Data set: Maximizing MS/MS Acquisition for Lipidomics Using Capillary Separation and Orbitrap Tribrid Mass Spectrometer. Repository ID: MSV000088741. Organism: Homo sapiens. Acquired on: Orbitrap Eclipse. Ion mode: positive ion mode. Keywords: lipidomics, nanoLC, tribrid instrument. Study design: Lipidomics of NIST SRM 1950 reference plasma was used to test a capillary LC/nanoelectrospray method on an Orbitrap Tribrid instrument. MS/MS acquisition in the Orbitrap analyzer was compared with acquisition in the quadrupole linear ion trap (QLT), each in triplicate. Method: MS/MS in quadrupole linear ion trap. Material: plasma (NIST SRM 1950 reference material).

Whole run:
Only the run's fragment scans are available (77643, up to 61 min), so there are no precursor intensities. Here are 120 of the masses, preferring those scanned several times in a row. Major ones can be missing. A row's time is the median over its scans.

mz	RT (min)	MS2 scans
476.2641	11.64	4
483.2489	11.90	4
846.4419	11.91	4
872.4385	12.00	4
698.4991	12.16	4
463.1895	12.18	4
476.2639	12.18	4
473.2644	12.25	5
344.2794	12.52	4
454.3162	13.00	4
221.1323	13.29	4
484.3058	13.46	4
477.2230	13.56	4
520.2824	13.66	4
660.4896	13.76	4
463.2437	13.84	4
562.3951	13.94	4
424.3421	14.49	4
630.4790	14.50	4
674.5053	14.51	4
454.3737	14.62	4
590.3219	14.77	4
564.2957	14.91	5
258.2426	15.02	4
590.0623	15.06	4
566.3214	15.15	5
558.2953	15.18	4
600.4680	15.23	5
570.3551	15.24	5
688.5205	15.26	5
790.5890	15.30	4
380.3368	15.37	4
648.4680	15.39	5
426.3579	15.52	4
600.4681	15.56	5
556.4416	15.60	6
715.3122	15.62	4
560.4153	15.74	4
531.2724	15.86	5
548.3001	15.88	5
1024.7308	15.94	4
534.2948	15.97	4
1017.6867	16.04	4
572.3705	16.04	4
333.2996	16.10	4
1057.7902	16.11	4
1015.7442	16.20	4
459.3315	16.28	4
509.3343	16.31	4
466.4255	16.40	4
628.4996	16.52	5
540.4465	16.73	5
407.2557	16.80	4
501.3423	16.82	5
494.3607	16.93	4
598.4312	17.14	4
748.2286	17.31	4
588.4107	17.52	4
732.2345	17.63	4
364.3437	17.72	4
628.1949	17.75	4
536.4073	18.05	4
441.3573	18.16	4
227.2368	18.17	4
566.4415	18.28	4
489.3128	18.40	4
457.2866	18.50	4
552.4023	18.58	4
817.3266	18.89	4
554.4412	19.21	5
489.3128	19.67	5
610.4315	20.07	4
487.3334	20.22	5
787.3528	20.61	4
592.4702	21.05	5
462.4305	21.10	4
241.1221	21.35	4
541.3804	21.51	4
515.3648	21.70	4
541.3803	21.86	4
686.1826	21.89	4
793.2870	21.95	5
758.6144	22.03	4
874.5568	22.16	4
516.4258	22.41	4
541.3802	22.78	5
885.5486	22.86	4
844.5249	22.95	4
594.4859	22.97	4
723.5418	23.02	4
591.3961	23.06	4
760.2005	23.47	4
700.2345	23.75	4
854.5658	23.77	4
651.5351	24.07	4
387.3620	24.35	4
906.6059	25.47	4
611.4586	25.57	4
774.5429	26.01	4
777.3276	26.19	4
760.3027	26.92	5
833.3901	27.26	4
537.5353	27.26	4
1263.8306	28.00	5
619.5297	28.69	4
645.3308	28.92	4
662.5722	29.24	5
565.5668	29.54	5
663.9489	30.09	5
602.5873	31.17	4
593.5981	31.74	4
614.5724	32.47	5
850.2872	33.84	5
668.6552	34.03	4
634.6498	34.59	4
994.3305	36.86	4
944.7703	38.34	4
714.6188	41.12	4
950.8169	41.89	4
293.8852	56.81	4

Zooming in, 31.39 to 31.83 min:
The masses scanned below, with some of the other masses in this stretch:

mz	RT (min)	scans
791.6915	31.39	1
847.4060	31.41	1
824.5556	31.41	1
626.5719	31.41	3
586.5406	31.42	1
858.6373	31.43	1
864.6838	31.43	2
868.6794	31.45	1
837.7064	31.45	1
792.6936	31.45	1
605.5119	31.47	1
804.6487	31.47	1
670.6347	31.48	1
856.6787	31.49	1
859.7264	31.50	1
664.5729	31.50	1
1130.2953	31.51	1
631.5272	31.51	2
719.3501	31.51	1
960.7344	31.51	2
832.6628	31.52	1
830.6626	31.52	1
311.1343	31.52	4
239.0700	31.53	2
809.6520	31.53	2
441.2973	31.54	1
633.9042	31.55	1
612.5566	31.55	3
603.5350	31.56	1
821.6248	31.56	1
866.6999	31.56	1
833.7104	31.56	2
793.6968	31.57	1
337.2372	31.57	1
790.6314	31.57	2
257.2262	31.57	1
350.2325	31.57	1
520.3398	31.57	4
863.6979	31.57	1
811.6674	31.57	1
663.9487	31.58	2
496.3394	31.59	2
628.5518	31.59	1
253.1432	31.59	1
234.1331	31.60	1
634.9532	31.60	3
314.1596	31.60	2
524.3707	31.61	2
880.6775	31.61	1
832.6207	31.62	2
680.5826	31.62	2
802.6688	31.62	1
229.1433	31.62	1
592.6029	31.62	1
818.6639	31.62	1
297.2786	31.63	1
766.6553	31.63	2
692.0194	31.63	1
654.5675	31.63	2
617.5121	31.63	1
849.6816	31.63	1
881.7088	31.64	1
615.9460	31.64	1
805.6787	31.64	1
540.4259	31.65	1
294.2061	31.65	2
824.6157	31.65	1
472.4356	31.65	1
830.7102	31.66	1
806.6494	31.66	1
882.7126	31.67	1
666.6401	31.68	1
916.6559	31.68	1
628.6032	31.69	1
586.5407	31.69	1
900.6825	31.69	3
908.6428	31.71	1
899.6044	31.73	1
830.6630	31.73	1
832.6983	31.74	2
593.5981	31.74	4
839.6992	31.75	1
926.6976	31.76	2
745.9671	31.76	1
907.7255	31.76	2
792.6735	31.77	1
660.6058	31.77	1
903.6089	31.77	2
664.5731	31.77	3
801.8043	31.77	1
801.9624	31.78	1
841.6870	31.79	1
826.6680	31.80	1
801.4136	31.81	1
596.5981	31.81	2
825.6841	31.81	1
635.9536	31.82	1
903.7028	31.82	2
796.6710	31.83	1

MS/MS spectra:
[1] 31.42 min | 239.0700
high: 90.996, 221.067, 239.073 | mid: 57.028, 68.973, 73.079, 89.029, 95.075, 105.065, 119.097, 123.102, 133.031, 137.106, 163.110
Formula: undetermined. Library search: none.

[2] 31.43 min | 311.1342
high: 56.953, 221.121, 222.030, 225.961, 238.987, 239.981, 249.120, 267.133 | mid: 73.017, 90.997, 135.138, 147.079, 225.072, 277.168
Reads as siloxane background ion. This scan alone may not settle the call. (p = 0.93)

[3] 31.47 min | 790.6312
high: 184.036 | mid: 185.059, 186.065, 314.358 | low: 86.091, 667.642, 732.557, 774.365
Composition C44H89NO8P+; not identified further. (p = 0.99). Likely class: Glycerophospholipids.
Peak formulas, by exact mass:
- 185.059 = C12H9O2+
- 184.036 = C4H11NO5P+

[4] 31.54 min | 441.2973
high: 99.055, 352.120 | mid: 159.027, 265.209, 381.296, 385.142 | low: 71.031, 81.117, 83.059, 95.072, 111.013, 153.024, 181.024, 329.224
Tentative composition C26H42NaO4+. This scan alone may not settle the call. Some main peaks are unassigned, so the spectrum may be mixed.

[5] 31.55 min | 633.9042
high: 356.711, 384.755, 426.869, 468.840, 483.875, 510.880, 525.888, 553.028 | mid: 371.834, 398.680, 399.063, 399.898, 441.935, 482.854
Reads as inorganic or metal-containing ion. (p = 0.65)

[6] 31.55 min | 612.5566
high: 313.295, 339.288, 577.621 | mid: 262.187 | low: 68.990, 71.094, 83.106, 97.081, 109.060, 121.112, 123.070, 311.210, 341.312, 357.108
Tentative composition C37H74NO5+.

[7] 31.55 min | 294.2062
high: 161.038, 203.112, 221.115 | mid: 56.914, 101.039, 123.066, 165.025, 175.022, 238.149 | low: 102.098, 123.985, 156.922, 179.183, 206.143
Tentative composition C17H28NO3+.

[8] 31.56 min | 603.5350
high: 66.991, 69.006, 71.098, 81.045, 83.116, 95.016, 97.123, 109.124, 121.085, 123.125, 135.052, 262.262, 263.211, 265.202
Tentative composition C39H71O4+.

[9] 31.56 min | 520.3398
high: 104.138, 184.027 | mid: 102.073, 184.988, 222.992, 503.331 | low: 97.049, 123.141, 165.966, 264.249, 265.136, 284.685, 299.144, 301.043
Tentative composition C26H51NO7P+. This scan alone may not settle the call.

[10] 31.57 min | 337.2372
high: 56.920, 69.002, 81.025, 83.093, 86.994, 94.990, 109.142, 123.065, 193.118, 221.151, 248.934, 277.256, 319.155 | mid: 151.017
Tentative composition C20H33O4+. Some main peaks are unassigned, so the spectrum may be mixed.

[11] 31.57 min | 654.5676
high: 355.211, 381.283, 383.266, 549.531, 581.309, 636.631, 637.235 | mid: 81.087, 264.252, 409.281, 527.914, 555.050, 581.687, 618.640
Tentative composition C39H76NO6+. This scan alone may not settle the call.

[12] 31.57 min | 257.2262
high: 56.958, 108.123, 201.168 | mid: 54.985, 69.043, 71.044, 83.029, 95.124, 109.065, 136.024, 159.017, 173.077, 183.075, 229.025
Formula: undetermined. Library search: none.

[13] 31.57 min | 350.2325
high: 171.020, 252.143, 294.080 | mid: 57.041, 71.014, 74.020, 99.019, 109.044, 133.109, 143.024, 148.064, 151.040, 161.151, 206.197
Tentative composition C20H32NO4+. This scan alone may not settle the call. Some main peaks are unassigned, so the spectrum may be mixed.

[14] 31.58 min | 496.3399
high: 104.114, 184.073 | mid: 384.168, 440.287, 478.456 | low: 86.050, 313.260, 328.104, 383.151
Tentative composition C24H51NO7P+. (p = 0.79).
Peak formulas, by exact mass:
- 184.073 = C5H15NO4P+

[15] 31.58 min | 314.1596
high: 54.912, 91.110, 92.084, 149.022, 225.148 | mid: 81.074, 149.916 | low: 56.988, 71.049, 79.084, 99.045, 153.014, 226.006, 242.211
Tentative composition C15H24NO6+. Some main peaks are unassigned, so the spectrum may be mixed.

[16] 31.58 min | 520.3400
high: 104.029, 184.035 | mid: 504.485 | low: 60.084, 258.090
Tentative composition C26H51NO7P+. This scan alone may not settle the call.

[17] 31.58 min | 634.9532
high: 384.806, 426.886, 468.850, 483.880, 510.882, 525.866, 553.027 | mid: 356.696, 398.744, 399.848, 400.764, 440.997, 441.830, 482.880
Reads as inorganic or metal-containing ion. (p = 0.65)

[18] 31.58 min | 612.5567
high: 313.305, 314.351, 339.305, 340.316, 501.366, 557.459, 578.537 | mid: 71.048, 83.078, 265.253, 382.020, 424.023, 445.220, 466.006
Tentative composition C37H74NO5+. Some main peaks are unassigned, so the spectrum may be mixed.

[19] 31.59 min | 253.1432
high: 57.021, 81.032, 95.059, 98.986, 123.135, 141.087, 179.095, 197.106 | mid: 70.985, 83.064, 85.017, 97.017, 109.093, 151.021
Formula: undetermined. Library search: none.

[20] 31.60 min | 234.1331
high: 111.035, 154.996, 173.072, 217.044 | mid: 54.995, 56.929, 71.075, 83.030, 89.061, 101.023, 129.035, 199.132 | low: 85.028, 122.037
Formula: undetermined. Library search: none.

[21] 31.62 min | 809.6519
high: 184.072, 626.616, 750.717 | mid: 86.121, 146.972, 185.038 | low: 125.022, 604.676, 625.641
A weak lead: SM 42:4;O2, C47H89N2O6P, [M+H]+. (p = 0.55).
Peak formulas, by exact mass:
- 604.676 = C42H86N+
- 184.072 = C5H15NO4P+

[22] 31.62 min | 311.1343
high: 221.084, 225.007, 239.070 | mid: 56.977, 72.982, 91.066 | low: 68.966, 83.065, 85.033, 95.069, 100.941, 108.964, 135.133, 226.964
Reads as siloxane background ion. This scan alone may not settle the call. (p = 0.93)

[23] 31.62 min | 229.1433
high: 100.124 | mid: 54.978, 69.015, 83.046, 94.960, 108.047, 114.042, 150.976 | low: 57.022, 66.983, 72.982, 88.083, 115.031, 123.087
Tentative composition C12H21O4+. (p = 0.54)

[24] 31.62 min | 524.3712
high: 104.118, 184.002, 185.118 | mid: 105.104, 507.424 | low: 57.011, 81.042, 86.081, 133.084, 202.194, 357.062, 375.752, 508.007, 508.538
Composition C26H55NO7P+; not identified further. This scan alone may not settle the call.

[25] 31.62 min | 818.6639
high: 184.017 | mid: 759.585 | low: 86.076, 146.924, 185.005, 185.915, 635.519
Tentative composition C46H93NO8P+.

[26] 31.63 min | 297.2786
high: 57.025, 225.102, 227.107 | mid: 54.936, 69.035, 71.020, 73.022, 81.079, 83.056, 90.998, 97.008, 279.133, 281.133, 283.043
Formula: undetermined. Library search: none.

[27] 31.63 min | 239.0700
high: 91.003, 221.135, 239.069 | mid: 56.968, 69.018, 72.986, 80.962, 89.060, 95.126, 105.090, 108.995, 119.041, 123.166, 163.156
Formula: undetermined. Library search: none.

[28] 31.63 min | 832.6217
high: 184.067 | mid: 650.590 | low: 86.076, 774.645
Tentative composition C49H87NO7P+. Some main peaks are unassigned, so the spectrum may be mixed.

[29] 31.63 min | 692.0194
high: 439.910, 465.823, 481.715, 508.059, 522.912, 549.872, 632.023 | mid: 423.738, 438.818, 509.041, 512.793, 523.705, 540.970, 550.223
Reads as inorganic or metal-containing ion. (p = 0.65)

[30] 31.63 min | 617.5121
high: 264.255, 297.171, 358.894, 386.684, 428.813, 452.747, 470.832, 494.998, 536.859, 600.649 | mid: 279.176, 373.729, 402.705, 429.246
Tentative composition C37H70NaO5+. Another ion of the same compound would help confirm this. Some main peaks are unassigned, so the spectrum may be mixed.

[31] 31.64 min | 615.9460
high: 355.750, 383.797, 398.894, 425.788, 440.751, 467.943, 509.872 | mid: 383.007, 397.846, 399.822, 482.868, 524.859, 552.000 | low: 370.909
Reads as inorganic or metal-containing ion. (p = 0.65)

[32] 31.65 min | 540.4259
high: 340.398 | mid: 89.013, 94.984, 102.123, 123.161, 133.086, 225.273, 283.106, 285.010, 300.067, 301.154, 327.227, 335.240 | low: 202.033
Tentative composition C31H58NO6+.

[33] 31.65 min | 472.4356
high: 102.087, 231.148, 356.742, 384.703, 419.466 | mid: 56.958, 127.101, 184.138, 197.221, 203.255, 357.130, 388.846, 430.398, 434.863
Tentative composition C28H58NO4+. Some main peaks are unassigned, so the spectrum may be mixed.

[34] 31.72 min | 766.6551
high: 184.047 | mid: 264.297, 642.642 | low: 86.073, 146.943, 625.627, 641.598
Tentative composition C46H88NO7+. This scan alone may not settle the call. Some main peaks are unassigned, so the spectrum may be mixed.

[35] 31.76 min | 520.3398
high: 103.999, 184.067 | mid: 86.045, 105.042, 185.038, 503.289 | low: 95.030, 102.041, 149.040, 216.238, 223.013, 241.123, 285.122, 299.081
Composition C26H51NO7P+; not identified further. Some main peaks are unassigned, so the spectrum may be mixed.

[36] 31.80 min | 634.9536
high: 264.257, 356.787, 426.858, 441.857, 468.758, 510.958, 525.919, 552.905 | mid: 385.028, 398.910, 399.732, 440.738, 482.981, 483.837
Reads as inorganic or metal-containing ion. (p = 0.65)

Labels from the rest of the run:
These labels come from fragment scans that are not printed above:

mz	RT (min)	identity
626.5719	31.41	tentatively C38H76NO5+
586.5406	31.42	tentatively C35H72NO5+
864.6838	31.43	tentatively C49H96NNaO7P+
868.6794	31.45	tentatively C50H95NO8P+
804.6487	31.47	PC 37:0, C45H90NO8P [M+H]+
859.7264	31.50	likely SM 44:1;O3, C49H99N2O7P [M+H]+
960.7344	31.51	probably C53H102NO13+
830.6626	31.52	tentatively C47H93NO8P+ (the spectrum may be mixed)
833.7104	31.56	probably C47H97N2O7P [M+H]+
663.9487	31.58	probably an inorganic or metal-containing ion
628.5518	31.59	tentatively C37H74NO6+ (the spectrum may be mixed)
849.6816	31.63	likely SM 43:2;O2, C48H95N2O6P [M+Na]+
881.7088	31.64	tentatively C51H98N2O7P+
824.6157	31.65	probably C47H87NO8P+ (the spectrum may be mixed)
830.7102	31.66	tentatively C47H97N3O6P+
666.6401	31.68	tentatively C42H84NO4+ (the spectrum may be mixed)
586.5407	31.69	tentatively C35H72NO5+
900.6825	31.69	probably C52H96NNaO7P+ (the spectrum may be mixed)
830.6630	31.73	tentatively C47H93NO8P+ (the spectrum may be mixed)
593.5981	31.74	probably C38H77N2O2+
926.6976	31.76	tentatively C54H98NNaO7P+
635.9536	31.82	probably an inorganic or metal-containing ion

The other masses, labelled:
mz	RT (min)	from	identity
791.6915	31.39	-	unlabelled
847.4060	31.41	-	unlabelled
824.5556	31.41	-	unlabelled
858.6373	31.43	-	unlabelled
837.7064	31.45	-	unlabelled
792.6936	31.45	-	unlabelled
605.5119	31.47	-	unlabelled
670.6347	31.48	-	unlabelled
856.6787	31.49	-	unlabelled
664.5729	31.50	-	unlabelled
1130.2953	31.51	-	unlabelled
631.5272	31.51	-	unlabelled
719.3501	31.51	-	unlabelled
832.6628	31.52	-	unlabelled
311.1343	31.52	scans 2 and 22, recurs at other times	probably a siloxane background ion (perhaps background, or a peak's tail)
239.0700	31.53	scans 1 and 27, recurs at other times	unlabelled (perhaps background, or a peak's tail)
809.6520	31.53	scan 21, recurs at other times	tentatively SM 42:4;O2, C47H89N2O6P [M+H]+ (perhaps background, or a peak's tail)
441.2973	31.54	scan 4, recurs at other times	tentatively C26H42NaO4+ (the spectrum may be mixed) (perhaps background, or a peak's tail)
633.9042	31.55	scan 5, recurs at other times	probably an inorganic or metal-containing ion (perhaps background, or a peak's tail)
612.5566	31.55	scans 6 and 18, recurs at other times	tentatively C37H74NO5+ (perhaps background, or a peak's tail)
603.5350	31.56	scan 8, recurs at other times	tentatively C39H71O4+ (perhaps background, or a peak's tail)
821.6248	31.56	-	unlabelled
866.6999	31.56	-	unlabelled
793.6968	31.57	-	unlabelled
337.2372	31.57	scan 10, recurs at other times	tentatively C20H33O4+ (the spectrum may be mixed) (perhaps background, or a peak's tail)
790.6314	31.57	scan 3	C44H89NO8P+
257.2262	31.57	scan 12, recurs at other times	unlabelled (perhaps background, or a peak's tail)
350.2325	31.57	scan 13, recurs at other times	tentatively C20H32NO4+ (the spectrum may be mixed) (perhaps background, or a peak's tail)
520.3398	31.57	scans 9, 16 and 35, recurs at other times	tentatively C26H51NO7P+ (perhaps background, or a peak's tail)
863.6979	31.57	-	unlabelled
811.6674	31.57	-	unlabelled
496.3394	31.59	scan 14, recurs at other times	tentatively C24H51NO7P+ (perhaps background, or a peak's tail)
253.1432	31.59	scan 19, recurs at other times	unlabelled (perhaps background, or a peak's tail)
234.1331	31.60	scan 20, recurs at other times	unlabelled (perhaps background, or a peak's tail)
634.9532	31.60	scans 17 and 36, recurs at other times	probably an inorganic or metal-containing ion (perhaps background, or a peak's tail)
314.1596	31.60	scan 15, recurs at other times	tentatively C15H24NO6+ (the spectrum may be mixed) (perhaps background, or a peak's tail)
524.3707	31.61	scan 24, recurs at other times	probably C26H55NO7P+ (perhaps background, or a peak's tail)
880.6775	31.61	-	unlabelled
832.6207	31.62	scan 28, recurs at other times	tentatively C49H87NO7P+ (the spectrum may be mixed) (perhaps background, or a peak's tail)
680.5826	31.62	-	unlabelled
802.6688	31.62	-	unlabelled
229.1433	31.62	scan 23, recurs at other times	tentatively C12H21O4+ (perhaps background, or a peak's tail)
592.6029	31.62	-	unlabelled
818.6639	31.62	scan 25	tentatively C46H93NO8P+
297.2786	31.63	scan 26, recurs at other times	unlabelled (perhaps background, or a peak's tail)
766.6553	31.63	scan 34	tentatively C46H88NO7+ (the spectrum may be mixed)
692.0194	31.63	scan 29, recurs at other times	probably an inorganic or metal-containing ion (perhaps background, or a peak's tail)
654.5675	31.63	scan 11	tentatively C39H76NO6+
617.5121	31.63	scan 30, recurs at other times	tentatively C37H70NaO5+ (the spectrum may be mixed) (perhaps background, or a peak's tail)
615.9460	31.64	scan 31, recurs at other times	probably an inorganic or metal-containing ion (perhaps background, or a peak's tail)
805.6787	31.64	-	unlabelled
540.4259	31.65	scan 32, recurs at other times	tentatively C31H58NO6+ (perhaps background, or a peak's tail)
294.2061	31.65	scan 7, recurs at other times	tentatively C17H28NO3+ (perhaps background, or a peak's tail)
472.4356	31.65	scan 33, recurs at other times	tentatively C28H58NO4+ (the spectrum may be mixed) (perhaps background, or a peak's tail)
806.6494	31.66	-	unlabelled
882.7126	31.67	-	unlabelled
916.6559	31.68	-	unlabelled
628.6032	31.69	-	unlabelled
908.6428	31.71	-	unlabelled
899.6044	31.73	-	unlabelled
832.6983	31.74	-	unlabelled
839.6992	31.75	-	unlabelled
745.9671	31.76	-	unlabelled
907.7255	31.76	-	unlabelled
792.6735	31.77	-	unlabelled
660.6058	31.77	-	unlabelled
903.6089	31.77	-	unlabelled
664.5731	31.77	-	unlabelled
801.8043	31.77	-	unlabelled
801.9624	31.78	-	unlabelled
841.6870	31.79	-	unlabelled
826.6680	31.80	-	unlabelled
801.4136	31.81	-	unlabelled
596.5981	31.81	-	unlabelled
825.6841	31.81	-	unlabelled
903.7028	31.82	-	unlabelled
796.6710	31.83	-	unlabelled